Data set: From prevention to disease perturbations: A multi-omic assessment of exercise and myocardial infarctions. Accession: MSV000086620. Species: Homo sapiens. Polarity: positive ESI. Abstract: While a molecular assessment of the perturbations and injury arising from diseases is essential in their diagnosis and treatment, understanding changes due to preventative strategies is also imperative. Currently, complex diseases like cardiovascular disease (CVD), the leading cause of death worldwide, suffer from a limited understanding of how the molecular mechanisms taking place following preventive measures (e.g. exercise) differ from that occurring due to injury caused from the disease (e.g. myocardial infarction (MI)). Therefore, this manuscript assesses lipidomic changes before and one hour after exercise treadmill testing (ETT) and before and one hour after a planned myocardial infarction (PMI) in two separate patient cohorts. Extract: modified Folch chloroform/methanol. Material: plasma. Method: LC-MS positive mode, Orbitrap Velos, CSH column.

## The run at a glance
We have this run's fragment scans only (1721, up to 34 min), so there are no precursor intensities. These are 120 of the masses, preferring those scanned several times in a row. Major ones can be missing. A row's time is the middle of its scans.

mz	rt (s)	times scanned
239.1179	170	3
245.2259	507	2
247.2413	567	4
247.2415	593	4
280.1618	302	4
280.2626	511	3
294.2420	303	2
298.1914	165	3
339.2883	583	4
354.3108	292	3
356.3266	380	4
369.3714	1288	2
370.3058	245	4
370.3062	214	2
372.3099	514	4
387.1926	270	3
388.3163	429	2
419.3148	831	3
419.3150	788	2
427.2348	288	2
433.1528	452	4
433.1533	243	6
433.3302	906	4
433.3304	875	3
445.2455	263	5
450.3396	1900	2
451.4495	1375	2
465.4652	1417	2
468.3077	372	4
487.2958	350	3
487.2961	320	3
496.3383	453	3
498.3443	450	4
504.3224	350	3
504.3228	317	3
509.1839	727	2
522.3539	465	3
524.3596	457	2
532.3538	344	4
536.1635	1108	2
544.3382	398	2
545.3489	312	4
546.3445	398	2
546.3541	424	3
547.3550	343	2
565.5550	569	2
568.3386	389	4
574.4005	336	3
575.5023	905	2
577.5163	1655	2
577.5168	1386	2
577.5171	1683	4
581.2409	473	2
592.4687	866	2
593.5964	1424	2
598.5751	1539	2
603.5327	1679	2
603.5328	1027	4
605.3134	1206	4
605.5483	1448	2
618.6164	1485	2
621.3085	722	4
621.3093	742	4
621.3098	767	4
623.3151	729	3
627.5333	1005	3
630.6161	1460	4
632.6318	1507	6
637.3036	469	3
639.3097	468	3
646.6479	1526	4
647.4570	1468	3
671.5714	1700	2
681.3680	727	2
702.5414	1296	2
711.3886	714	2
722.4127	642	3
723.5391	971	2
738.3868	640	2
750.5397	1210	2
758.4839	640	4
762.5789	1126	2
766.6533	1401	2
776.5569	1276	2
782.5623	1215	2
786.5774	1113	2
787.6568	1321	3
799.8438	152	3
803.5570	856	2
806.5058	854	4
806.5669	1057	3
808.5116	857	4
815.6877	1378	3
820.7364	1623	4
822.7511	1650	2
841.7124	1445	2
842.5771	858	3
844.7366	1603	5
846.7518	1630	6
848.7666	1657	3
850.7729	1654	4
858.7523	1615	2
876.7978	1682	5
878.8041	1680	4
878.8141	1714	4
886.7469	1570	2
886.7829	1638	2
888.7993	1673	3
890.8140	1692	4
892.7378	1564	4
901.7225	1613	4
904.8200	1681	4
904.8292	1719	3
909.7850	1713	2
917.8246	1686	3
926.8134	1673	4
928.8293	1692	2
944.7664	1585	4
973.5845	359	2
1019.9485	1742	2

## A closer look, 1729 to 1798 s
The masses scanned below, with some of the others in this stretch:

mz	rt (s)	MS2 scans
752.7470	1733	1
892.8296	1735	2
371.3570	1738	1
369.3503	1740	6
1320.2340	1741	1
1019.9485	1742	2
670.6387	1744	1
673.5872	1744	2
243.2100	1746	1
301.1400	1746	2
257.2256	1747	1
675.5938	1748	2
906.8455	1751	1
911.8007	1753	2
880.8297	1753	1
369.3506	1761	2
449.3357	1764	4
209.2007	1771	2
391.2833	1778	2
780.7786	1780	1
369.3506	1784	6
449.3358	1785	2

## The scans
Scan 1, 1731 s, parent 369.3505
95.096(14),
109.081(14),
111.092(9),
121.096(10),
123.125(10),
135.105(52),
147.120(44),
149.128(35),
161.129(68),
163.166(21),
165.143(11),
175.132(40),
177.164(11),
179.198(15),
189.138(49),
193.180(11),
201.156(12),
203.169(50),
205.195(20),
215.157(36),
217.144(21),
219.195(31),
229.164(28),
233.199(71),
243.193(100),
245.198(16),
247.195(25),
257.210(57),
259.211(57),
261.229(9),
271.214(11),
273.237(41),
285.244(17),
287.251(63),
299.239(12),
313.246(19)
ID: Ion formula probably C27H45+. A better scan would help confirm this. Some main peaks are unassigned, so the spectrum may be mixed.

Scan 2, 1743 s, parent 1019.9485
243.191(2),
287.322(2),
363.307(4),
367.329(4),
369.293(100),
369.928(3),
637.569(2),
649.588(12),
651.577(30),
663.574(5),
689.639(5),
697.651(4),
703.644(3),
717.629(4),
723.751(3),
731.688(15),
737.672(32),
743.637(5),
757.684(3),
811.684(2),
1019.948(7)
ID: Ion formula probably C72H123O2+. A better scan would help confirm this. Some main peaks are unassigned, so the spectrum may be mixed.

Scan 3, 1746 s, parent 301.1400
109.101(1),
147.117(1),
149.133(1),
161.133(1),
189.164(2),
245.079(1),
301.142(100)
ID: Tentatively Dibutyl phthalate, CCCCOC(=O)c1ccccc1C(=O)OCCCC or a related isomer (C16H22O4, [M+Na]+). (p = 0.55).
Peaks: 301.142 precursor | 245.079 C12H14NaO4+ | 189.164 C14H21+ | 161.133 C12H17+ | 149.133 C11H17+ | 147.117 C11H15+ | 109.101 C8H13+
Ranked candidates for C16H22O4 [M+Na]+: 0.30 Dibutyl phthalate, CCCCOC(=O)c1ccccc1C(=O)OCCCC | 0.05 Dibutyl terephthalate, CCCCOC(=O)c1ccc(C(=O)OCCCC)cc1 | 0.03 Diisobutyl phthalate, CC(C)COC(=O)c1ccccc1C(=O)OCC(C)C | 0.62 none of these

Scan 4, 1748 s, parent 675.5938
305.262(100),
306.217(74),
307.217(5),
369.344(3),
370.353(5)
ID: The ion is C45H78NaO2+. What was isolated is the M+2 isotope of that ion.

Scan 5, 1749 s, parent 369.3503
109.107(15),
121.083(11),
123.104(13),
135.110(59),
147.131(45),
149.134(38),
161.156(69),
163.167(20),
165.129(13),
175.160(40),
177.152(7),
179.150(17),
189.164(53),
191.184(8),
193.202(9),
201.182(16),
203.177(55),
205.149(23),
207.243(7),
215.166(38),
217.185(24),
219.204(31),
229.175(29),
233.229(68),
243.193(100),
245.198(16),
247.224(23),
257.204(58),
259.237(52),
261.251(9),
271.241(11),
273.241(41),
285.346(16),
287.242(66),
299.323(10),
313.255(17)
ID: Ion formula probably C27H45+. A better scan would help confirm this. Some main peaks are unassigned, so the spectrum may be mixed.

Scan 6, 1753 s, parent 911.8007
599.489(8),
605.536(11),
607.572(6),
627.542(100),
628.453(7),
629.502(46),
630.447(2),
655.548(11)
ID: The ion is C57H108NaO6+. A better scan would help confirm this.

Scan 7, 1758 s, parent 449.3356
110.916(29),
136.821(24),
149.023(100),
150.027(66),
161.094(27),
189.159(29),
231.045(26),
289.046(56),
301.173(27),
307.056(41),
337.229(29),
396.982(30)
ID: Ion formula probably C26H45N2O4+. A better scan would help confirm this.

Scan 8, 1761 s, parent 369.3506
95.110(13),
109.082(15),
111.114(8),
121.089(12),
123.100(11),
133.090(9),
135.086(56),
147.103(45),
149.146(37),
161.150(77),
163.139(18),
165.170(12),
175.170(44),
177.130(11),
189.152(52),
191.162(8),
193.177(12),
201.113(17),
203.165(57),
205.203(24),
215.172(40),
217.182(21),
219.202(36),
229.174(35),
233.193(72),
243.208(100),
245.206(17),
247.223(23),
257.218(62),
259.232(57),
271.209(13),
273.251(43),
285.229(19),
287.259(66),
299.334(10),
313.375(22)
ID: Ion formula probably C27H45+. A better scan would help confirm this. Some main peaks are unassigned, so the spectrum may be mixed.

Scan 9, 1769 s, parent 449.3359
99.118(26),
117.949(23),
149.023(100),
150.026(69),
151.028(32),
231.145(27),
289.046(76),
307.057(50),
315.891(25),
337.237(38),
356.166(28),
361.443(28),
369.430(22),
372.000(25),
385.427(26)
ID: Ion formula probably C26H45N2O4+.

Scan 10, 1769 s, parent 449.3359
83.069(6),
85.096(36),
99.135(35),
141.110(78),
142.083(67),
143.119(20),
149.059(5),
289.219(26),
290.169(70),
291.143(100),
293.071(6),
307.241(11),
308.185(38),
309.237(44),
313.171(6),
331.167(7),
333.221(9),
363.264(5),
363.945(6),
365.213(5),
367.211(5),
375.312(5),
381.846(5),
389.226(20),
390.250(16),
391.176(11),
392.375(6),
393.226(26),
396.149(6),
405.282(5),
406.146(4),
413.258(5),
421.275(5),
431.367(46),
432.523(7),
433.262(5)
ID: Ion formula probably C26H45N2O4+. A better scan would help confirm this. Some main peaks are unassigned, so the spectrum may be mixed.

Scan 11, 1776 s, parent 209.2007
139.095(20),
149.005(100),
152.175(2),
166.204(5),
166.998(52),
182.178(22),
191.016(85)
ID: The ion is C13H25N2+. A better scan would help confirm this. Some main peaks are unassigned, so the spectrum may be mixed.

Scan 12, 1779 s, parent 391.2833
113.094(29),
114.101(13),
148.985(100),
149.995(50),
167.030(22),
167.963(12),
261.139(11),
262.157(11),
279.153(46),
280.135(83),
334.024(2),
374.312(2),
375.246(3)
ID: Ion formula probably C24H39O4+. Some main peaks are unassigned, so the spectrum may be mixed.

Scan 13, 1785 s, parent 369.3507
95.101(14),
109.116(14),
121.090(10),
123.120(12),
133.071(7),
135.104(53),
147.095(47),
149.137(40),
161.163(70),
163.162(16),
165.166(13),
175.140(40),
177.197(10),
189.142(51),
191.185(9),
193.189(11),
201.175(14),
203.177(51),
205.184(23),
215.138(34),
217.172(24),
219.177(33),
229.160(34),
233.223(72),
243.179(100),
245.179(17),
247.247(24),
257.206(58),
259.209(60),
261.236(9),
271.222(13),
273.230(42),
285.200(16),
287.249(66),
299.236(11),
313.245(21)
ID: The ion is C27H45+. A better scan would help confirm this. Some main peaks are unassigned, so the spectrum may be mixed.

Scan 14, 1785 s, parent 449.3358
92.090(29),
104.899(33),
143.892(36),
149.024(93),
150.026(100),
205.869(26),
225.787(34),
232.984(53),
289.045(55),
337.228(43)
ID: Ion formula probably C26H45N2O4+. A better scan would help confirm this.

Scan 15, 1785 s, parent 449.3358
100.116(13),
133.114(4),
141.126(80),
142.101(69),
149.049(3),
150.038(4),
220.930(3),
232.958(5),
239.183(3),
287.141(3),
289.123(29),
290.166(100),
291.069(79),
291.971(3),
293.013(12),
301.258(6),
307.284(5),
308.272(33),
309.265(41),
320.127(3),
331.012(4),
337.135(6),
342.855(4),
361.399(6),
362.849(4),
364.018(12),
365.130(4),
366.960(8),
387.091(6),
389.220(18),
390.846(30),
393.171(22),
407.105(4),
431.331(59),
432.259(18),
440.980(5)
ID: Ion formula probably C26H45N2O4+. A better scan would help confirm this.

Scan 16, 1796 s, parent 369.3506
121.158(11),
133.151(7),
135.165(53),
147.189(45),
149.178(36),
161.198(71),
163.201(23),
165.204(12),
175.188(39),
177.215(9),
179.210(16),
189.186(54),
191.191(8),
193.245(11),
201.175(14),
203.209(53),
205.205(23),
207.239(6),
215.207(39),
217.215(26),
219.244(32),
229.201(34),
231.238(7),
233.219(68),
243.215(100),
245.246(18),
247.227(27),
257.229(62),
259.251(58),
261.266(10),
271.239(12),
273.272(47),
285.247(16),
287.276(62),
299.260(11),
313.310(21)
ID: Ion formula probably C27H45+. A better scan would help confirm this. Some main peaks are unassigned, so the spectrum may be mixed.

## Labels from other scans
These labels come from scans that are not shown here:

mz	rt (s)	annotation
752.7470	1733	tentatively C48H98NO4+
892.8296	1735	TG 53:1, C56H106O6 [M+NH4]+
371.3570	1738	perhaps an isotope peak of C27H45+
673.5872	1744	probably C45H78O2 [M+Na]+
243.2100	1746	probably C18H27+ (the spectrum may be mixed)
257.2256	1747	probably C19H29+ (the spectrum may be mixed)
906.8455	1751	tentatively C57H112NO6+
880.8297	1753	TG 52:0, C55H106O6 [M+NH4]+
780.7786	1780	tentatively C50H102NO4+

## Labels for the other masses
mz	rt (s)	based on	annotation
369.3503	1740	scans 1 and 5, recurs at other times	tentatively C27H45+ (the spectrum may be mixed) (perhaps background, or a peak's tail)
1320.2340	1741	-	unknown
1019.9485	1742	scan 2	tentatively C72H123O2+ (the spectrum may be mixed)
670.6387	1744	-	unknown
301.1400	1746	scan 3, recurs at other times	tentatively Dibutyl phthalate or an isomer, C16H22O4 [M+Na]+, usually a lab contaminant (perhaps background, or a peak's tail)
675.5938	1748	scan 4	perhaps an isotope peak of C45H78NaO2+
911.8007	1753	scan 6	probably C57H108NaO6+
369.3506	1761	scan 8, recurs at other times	tentatively C27H45+ (the spectrum may be mixed) (perhaps background, or a peak's tail)
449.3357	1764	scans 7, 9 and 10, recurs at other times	tentatively C26H45N2O4+ (perhaps background, or a peak's tail)
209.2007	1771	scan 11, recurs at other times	probably C13H25N2+ (the spectrum may be mixed) (perhaps background, or a peak's tail)
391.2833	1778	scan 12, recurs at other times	tentatively C24H39O4+ (the spectrum may be mixed) (perhaps background, or a peak's tail)
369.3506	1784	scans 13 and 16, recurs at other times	probably C27H45+ (the spectrum may be mixed) (perhaps background, or a peak's tail)
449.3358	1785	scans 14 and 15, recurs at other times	tentatively C26H45N2O4+ (perhaps background, or a peak's tail)